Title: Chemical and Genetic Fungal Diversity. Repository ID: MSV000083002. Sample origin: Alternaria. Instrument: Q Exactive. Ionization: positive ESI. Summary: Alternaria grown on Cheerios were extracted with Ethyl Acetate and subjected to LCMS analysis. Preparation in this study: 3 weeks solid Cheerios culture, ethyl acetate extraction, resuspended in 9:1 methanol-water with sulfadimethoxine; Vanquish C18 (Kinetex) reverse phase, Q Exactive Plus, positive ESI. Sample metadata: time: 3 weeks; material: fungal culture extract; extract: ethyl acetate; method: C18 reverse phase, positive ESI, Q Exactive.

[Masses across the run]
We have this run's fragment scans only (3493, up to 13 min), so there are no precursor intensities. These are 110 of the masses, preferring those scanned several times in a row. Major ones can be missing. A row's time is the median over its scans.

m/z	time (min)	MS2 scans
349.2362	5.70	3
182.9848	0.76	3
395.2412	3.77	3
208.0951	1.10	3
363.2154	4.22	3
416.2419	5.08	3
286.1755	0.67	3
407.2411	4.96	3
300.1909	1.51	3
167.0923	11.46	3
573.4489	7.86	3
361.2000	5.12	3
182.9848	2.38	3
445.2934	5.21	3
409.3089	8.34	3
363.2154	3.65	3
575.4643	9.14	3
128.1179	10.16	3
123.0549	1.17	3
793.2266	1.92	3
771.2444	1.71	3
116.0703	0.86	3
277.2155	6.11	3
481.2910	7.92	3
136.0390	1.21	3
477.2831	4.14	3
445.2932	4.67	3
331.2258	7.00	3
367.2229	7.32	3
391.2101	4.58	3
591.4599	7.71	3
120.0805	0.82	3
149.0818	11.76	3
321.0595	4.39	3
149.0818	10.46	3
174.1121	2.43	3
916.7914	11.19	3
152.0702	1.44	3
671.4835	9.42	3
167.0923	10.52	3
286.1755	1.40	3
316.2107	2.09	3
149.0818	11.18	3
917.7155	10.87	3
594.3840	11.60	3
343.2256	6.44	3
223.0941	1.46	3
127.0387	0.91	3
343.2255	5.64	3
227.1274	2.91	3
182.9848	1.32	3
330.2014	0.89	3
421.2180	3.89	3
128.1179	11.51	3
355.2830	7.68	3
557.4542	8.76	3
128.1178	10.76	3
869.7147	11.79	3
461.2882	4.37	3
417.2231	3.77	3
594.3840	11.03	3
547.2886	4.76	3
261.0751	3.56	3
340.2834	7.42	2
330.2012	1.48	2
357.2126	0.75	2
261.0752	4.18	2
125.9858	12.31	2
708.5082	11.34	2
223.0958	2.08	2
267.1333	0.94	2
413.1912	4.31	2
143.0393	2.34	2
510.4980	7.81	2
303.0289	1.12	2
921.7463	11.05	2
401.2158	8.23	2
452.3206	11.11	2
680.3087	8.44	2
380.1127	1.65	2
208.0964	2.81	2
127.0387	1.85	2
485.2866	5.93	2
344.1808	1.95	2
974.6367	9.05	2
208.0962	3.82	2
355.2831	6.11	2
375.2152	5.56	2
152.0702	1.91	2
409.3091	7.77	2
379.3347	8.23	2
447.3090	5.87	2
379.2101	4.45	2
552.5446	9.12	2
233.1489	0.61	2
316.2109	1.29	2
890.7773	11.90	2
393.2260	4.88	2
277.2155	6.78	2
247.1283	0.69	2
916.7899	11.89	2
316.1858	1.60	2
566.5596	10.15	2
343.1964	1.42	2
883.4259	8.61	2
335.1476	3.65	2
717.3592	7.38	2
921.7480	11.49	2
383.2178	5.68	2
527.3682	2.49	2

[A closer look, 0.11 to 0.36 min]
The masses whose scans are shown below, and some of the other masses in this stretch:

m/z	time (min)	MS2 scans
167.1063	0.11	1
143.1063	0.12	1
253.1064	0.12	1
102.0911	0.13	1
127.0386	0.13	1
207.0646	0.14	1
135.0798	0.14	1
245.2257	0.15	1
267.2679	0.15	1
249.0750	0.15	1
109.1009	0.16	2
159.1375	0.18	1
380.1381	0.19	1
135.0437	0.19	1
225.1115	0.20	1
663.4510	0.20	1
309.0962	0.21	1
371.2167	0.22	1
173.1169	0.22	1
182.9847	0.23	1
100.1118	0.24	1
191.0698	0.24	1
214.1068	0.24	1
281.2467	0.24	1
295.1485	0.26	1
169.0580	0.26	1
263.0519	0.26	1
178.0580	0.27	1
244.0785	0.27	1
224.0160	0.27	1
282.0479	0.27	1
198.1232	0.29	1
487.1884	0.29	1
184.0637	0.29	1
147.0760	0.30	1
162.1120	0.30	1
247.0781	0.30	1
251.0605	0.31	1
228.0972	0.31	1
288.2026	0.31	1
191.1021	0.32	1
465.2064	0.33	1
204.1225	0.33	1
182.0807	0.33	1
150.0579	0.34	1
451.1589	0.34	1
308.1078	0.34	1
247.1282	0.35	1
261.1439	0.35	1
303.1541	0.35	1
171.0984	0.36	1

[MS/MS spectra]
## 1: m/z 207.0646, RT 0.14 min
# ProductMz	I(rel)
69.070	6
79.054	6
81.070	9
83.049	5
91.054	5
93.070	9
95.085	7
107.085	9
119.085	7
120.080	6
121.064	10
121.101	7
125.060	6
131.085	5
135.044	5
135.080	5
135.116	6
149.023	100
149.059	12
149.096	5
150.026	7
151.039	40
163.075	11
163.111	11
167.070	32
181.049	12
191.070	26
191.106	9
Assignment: Composition C11H11O4+; not identified further. Confidence 0.98.
Ranked candidates for C11H10O4 [M+H]+:
  2-prop-2-enoxycarbonylbenzoic acid, C=CCOC(=O)c1ccccc1C(=O)O (0.21)
  4,5-dihydro-3H-2,6-benzodioxonine-1,7-dione, O=C1OCCCOC(=O)c2ccccc21 (0.07)
  not listed (0.72)
Annotated peaks:
  181.049 C9H9O4+ (C2H2 lost)
  163.075 C10H11O2+ (CO2 lost)
  151.039 C8H7O3+ (C3H4O lost)
  149.059 C9H9O2+ (C2H2O2 lost)
  149.023 C8H5O3+ (C3H6O lost)
  135.080 C9H11O+ (C2O3 lost)
  135.044 C8H7O2+ (C3H4O2 lost)
  125.060 C7H9O2+ (C4H2O2 lost)
  121.064 C8H9O+ (C3H2O3 lost)
  119.085 C9H11+ (C2O4 lost)
  107.085 C8H11+ (C3O4 lost)
  93.070 C7H9+
  91.054 C7H7+
  83.049 C5H7O+
  79.054 C6H7+

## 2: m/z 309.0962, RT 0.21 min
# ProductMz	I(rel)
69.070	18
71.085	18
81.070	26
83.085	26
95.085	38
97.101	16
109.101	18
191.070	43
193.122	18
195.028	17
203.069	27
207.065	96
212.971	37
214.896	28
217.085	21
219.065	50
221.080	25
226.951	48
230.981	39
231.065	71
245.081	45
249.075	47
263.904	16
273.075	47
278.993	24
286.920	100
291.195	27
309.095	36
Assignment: Likely formula C15H16O7 ([M+H]+, ion C15H17O7+). Confidence 0.79.
Annotated peaks:
  309.095 C15H17O7+ precursor
  273.075 C15H13O5+ (2 H2O lost)
  249.075 C13H13O5+ (C2H4O2 lost)
  245.081 C14H13O4+ (CH2O2 + H2O lost)
  231.065 C13H11O4+ (C2H6O3 lost)
  221.080 C12H13O4+ (C3H4O3 lost)
  219.065 C12H11O4+ (C3H6O3 lost)
  217.085 C13H13O3+ (C2H4O4 lost)
  207.065 C11H11O4+
  203.069 C12H11O3+
  195.028 C9H7O5+
  193.122 C12H17O2+
  191.070 C11H11O3+
  109.101 C8H13+
  97.101 C7H13+
  95.085 C7H11+
  83.085 C6H11+
  81.070 C6H9+
  71.085 C5H11+
  69.070 C5H9+

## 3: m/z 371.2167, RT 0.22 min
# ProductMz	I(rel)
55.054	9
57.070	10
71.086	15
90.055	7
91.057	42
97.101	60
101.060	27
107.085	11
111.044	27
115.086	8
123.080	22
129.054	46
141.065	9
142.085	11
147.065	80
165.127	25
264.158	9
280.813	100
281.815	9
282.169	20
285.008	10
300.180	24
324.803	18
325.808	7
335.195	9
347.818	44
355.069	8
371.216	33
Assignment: By mass alone: 165.127 C11H17O+, 147.065 C6H11O4+, 142.085 C7H12NO2+, 141.065 C6H9N2O2+, 129.054 C6H9O3+, 123.080 C8H11O+, 115.086 C5H11N2O+, 111.044 C6H7O2+, 107.085 C8H11+, 101.060 C5H9O2+, 97.101 C7H13+, 90.055 C3H8NO2+, 71.086 C5H11+, 57.070 C4H9+, 55.054 C4H7+.

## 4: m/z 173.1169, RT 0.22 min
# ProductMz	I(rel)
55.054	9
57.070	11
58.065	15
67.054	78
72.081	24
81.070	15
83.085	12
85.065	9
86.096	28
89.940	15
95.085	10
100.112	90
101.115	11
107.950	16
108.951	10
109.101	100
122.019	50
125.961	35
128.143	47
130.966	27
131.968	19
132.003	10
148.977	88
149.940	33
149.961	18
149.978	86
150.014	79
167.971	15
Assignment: Neutral losses: CH2O2 + H2O to 109.101. By mass alone: 109.101 C8H13+, 100.112 C6H14N+, 95.085 C7H11+, 85.065 C5H9O+, 83.085 C6H11+, 81.070 C6H9+, 67.054 C5H7+, 57.070 C4H9+, 55.054 C4H7+.

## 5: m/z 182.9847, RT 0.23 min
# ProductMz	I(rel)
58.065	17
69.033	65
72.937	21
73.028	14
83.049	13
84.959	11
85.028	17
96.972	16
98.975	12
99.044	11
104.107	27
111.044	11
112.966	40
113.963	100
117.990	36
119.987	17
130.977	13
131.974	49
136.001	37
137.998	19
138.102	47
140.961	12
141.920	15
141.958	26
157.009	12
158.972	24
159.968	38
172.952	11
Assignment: Reads as inorganic or metal-containing ion. This scan alone may not settle the call. Confidence 0.78.

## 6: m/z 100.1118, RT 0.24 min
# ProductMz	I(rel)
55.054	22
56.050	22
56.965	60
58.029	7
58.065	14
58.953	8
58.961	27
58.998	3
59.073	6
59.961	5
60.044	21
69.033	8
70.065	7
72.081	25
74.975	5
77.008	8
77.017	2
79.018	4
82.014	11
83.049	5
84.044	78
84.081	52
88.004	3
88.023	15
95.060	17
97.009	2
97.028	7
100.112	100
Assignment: Likely formula C6H13N ([M+H]+, ion C6H14N+).

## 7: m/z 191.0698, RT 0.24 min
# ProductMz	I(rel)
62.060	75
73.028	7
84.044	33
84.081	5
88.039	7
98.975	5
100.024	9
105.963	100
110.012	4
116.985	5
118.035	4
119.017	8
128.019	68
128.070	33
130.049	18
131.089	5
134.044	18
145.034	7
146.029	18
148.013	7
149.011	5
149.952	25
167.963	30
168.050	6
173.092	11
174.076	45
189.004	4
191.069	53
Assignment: Tentative composition C11H11O3+. This scan alone may not settle the call. Much of the strong signal is not assigned to this ion.

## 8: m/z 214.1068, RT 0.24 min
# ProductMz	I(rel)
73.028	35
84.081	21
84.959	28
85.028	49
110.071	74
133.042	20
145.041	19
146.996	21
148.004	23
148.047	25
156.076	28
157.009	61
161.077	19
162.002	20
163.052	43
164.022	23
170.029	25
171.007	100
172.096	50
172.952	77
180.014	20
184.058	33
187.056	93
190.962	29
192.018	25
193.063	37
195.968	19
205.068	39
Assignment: Composition C10H16NO4+; not identified further. This scan alone may not settle the call. Much of the strong signal is not assigned to this ion.

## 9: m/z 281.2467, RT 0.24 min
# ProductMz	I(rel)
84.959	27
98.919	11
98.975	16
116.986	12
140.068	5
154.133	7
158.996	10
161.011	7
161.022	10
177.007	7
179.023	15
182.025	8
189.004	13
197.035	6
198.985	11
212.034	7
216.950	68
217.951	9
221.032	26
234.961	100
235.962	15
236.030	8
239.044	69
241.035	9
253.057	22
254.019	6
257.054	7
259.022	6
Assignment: Composition C18H33O2+; not identified further. This scan alone may not settle the call. Much of the strong signal is not assigned to this ion.

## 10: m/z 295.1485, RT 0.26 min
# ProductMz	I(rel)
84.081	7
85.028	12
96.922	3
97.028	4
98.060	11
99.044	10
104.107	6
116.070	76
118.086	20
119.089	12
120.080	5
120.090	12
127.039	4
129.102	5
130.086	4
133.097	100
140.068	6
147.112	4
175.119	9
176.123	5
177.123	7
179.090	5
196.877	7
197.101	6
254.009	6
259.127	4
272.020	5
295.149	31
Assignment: Likely formula C11H22N2O7 ([M+H]+, ion C11H23N2O7+). Confidence 0.77.
Annotated peaks:
  295.149 C11H23N2O7+ precursor
  197.101 C7H17O6+ (C4H6N2O lost)
  177.123 C7H17N2O3+
  147.112 C6H15N2O2+
  133.097 C5H13N2O2+
  129.102 C6H13N2O+
  120.080 C8H10N+
  118.086 C5H12NO2+
  116.070 C5H10NO2+
  104.107 C5H14NO+
  99.044 C5H7O2+
  98.060 C5H8NO+
  97.028 C5H5O2+
  85.028 C4H5O2+
  84.081 C5H10N+

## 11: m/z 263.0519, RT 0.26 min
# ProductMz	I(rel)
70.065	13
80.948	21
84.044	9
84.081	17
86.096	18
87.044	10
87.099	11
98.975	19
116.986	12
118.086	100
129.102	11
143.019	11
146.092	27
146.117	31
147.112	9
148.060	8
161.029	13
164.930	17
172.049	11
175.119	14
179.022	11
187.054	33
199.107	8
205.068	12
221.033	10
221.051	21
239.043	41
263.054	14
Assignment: By mass alone: 148.060 C5H10NO4+, 146.092 C5H12N3O2+, 118.086 C5H12NO2+, 87.044 C4H7O2+, 86.096 C5H12N+, 84.081 C5H10N+, 84.044 C4H6NO+, 70.065 C4H8N+. Commonly read as 86.096 (leucine or isoleucine immonium), 84.081 (lysine or pipecolate immonium), though other structures fit.

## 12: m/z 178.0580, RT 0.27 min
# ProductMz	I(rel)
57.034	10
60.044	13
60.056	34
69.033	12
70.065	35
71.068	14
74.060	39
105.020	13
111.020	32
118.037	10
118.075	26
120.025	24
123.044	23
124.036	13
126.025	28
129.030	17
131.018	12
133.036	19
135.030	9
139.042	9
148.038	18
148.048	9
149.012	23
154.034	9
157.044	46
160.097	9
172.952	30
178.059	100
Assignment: Tentative composition C6H9N3NaO2+. Another ion of the same compound would help confirm this.

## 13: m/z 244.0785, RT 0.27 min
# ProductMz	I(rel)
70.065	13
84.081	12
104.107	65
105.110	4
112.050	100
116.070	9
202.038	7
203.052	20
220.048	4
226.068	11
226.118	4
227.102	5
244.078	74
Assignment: Likely formula C8H15NO6 ([M+Na]+, ion C8H15NNaO6+). Confidence 0.91. Likely class: Organooxygen compounds.
Ranked candidates for C8H15NO6 [M+Na]+:
  N-acetylglucosamine, CC(=O)NC1C(O)OC(CO)C(O)C1O (0.08)
  N-Acetyl-D-Mannosamine, CC(=O)NC(C=O)C(O)C(O)C(O)CO (0.07)
  not listed (0.85)
Annotated peaks:
  244.078 C8H15NNaO6+ precursor
  226.068 C8H13NNaO5+ (H2O lost)
  203.052 C6H12NaO6+ (C2H3N lost)
  116.070 C5H10NO2+
  104.107 C5H14NO+
  84.081 C5H10N+
  70.065 C4H8N+

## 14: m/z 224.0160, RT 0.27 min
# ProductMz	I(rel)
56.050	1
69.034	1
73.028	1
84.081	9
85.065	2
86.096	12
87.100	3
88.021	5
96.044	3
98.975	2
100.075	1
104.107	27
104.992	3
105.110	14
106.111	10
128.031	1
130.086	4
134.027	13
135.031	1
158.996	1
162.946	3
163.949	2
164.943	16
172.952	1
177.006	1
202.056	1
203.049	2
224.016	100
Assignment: Neutral losses: C3H9N to 164.943. By mass alone: 96.044 C5H6NO+, 73.028 C3H5O2+.

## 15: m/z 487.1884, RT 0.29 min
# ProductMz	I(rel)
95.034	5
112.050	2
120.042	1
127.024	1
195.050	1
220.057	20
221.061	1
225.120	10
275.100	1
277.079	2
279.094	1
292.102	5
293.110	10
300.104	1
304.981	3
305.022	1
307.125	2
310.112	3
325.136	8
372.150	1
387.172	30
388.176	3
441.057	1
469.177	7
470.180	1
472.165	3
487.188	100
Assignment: Likely formula C19H32N2O11 ([M+Na]+, ion C19H32N2NaO11+). Confidence 0.95.
Annotated peaks:
  487.188 C19H32N2NaO11+ precursor
  469.177 C19H30N2NaO10+ (H2O lost)
  387.172 C15H28N2NaO8+
  325.136 C13H22N2NaO6+
  310.112 C11H20NO9+
  307.125 C13H20N2NaO5+
  293.110 C12H18N2NaO5+
  292.102 C11H18NO8+
  277.079 C11H14N2NaO5+
  275.100 C12H16N2NaO4+
  225.120 C9H18N2NaO3+
  220.057 C9H11NNaO4+
  95.034 C2H7O4+

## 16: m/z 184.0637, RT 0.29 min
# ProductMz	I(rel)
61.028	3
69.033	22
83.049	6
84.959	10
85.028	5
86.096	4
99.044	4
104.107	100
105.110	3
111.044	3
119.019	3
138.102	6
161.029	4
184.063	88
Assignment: Tentatively choline sulfate, C[N+](C)(C)CCOS(=O)(=O)[O-] (C5H13NO4S, [M+H]+). Confidence 0.70. Likely class: Organic sulfuric acids and derivatives.
Ranked candidates for C5H13NO4S [M+H]+:
  choline sulfate, C[N+](C)(C)CCOS(=O)(=O)[O-] (0.70)
  not listed (0.30)
Annotated peaks:
  184.063 C5H14NO4S+ precursor
  104.107 C5H14NO+ (SO3 lost)
  86.096 C5H12N+ (H2O4S lost)
  85.028 C4H5O2+
  83.049 C5H7O+
  69.033 C4H5O+

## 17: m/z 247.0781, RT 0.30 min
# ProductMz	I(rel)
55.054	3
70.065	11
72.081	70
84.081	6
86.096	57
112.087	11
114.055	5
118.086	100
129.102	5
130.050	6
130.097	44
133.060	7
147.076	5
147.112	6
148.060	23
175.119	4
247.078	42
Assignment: By mass alone: 130.050 C5H8NO3+, 114.055 C5H8NO2+, 112.087 C5H10N3+, 84.081 C5H10N+, 72.081 C4H10N+, 70.065 C4H8N+.

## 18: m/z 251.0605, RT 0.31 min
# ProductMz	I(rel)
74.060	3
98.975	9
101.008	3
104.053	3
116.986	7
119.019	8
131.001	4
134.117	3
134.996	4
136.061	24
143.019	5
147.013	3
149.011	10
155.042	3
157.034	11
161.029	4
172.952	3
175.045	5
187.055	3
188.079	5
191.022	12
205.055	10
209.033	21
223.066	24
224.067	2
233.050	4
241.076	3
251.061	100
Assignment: Neutral losses: H2O to 233.050, CO to 223.066, CH2O2 to 205.055, C5H8O4 to 119.019.

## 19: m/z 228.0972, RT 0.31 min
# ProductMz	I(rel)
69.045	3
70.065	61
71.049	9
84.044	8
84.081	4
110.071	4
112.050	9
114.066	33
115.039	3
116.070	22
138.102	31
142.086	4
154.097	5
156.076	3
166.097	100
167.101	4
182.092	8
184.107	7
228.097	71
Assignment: Likely formula C9H13N3O4 ([M+H]+, ion C9H14N3O4+). Confidence 0.78.
Annotated peaks:
  228.097 C9H14N3O4+ precursor
  184.107 C8H14N3O2+ (CO2 lost)
  182.092 C8H12N3O2+ (CH2O2 lost)
  166.097 C8H12N3O+ (CH2O3 lost)
  154.097 C7H12N3O+ (C2H2O3 lost)
  142.086 C7H12NO2+ (C2H2N2O2 lost)
  138.102 C7H12N3+ (C2H2O4 lost)
  116.070 C5H10NO2+
  114.066 C4H8N3O+
  112.050 C4H6N3O+
  110.071 C5H8N3+
  84.044 C4H6NO+
  71.049 C4H7O+
  70.065 C4H8N+

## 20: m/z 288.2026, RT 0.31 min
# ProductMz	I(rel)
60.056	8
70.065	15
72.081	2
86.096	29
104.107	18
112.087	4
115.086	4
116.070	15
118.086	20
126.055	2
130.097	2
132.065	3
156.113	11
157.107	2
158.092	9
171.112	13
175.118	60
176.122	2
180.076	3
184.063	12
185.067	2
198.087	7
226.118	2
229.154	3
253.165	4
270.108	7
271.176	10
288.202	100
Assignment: Likely formula C12H25N5O3 ([M+H]+, ion C12H26N5O3+). Confidence 0.99. Likely class: Carboxylic acids and derivatives.
Ranked candidates for C12H25N5O3 [M+H]+:
  LR dipeptide, CC(C)CC(N)C(=O)NC(CCCN=C(N)N)C(=O)O (0.21)
  isoleucylarginine, CCC(C)C(N)C(=O)NC(CCCN=C(N)N)C(=O)O (0.16)
  not listed (0.63)
Annotated peaks:
  288.202 C12H26N5O3+ precursor
  271.176 C12H23N4O3+ (NH3 lost)
  253.165 C12H21N4O2+ (H2O + NH3 lost)
  229.154 C11H21N2O3+ (CH5N3 lost)
  175.118 C6H15N4O2+
  171.112 C8H15N2O2+
  158.092 C6H12N3O2+
  156.113 C7H14N3O+
  132.065 C5H10NO3+
  118.086 C5H12NO2+
  116.070 C5H10NO2+
  115.086 C5H11N2O+
  112.087 C5H10N3+
  104.107 C5H14NO+
  86.096 C5H12N+
  72.081 C4H10N+
  70.065 C4H8N+

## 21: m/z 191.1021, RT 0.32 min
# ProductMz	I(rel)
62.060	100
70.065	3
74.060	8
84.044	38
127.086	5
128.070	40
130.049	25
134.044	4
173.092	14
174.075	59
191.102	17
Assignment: Tentatively n5-(2-hydroxyethyl)-l-glutamine, NC(CCC(=O)NCCO)C(=O)O (C7H14N2O4, [M+H]+). Confidence 0.64. Likely class: Carboxylic acids and derivatives.
Ranked candidates for C7H14N2O4 [M+H]+:
  n5-(2-hydroxyethyl)-l-glutamine, NC(CCC(=O)NCCO)C(=O)O (0.64)
  2-amino-5-(2-aminoethoxy)-5-oxopentanoic acid, NCCOC(=O)CCC(N)C(=O)O (0.12)
  not listed (0.24)
Annotated peaks:
  191.102 C7H15N2O4+ precursor
  174.075 C7H12NO4+ (NH3 lost)
  173.092 C7H13N2O3+ (H2O lost)
  134.044 C4H8NO4+ (C3H7N lost)
  130.049 C5H8NO3+ (C2H7NO lost)
  128.070 C6H10NO2+ (CH5NO2 lost)
  127.086 C6H11N2O+ (CH2O2 + H2O lost)
  84.044 C4H6NO+
  74.060 C3H8NO+
  62.060 C2H8NO+

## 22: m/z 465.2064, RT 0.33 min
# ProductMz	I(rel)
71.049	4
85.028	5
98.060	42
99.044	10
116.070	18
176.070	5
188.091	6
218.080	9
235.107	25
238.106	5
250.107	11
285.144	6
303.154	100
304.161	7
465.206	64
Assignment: Comes out with scan 15, and the two masses fit one molecule, C19H32N2O11, as [M+Na]+ there and [M+H]+ here. Tentatively COC1=C(NC(CCC(N)=O)COC2OC(CO)C(O)C(O)C2O)CC(O)(CO)CC1=O or a related isomer (C19H32N2O11, [M+H]+). Confidence 0.52.
Ranked candidates for C19H32N2O11 [M+H]+:
  COC1=C(NC(CCC(N)=O)COC2OC(CO)C(O)C(O)C2O)CC(O)(CO)CC1=O (0.26)
  COC1=C(NC(CCC(N)=O)COC2C(CO)OC(O)C(O)C2O)CC(O)(CO)CC1=O (0.13)
  not listed (0.61)
Annotated peaks:
  465.206 C19H33N2O11+ precursor
  303.154 C13H23N2O6+
  285.144 C13H21N2O5+
  250.107 C13H16NO4+
  238.106 C12H16NO4+
  235.107 C12H15N2O3+
  218.080 C12H12NO3+
  188.091 C8H14NO4+
  176.070 C10H10NO2+
  116.070 C5H10NO2+
  99.044 C5H7O2+
  98.060 C5H8NO+
  85.028 C4H5O2+

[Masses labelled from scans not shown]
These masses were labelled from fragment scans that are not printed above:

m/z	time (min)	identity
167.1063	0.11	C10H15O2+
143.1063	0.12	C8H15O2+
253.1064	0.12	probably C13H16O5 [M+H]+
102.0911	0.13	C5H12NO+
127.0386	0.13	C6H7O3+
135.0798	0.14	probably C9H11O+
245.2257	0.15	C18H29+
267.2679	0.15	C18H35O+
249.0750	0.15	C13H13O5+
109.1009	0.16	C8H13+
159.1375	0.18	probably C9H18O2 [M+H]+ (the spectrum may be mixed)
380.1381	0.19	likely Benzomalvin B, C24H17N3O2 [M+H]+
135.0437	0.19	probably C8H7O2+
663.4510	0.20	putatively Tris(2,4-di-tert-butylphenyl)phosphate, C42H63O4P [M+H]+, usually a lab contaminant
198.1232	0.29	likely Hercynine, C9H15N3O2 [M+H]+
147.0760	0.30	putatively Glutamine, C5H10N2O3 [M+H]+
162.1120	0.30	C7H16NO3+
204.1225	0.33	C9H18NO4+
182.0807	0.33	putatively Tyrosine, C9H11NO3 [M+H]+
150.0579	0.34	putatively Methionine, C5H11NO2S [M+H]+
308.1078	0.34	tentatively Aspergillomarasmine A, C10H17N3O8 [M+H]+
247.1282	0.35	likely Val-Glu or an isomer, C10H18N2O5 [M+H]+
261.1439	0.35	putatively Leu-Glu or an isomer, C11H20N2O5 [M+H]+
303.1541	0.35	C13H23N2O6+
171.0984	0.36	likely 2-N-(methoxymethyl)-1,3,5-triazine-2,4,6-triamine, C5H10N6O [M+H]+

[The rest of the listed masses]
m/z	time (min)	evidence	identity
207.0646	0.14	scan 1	C11H11O4+
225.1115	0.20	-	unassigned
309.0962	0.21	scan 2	probably C15H16O7 [M+H]+
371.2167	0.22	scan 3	unassigned
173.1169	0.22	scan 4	unassigned
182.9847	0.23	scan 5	probably an inorganic or metal-containing ion
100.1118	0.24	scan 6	probably C6H13N [M+H]+
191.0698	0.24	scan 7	tentatively C11H11O3+ (the spectrum may be mixed)
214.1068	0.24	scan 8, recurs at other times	probably C10H16NO4+ (the spectrum may be mixed) (perhaps background, or a peak's tail)
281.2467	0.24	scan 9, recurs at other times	probably C18H33O2+ (the spectrum may be mixed) (perhaps background, or a peak's tail)
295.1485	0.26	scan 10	probably C11H22N2O7 [M+H]+
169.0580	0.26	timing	probably [M+Na]+ of the molecule that gives 147.0760 (putatively Glutamine)
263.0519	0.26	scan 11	unassigned
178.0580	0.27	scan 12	tentatively C6H9N3NaO2+
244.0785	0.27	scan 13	probably C8H15NO6 [M+Na]+
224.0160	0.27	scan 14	unassigned
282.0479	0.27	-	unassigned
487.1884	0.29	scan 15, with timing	probably [M+Na]+ of the molecule that gives 465.2064 (C19H32N2O11)
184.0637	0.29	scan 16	tentatively choline sulfate, C5H13NO4S [M+H]+
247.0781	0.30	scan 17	unassigned
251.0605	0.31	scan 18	unassigned
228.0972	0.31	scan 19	probably C9H13N3O4 [M+H]+
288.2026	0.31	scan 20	probably C12H25N5O3 [M+H]+
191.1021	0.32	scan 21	tentatively n5-(2-hydroxyethyl)-l-glutamine, C7H14N2O4 [M+H]+
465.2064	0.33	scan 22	tentatively COC1=C(NC(CCC(N)=O)COC2OC(CO)C(O)C(O)C2O)CC(O)(CO)CC1=O or an isomer, C19H32N2O11 [M+H]+
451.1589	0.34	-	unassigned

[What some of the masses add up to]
- At 0.30 min, 2 masses probably come from one molecule, putatively Glutamine (C5H10N2O3): 147.0760 [M+H]+ and 169.0580 [M+Na]+.
- At 0.33 min, 2 masses probably come from one molecule, tentatively COC1=C(NC(CCC(N)=O)COC2OC(CO)C(O)C(O)C2O)CC(O)(CO)CC1=O or an isomer (C19H32N2O11): 465.2064 [M+H]+ and 487.1884 [M+Na]+.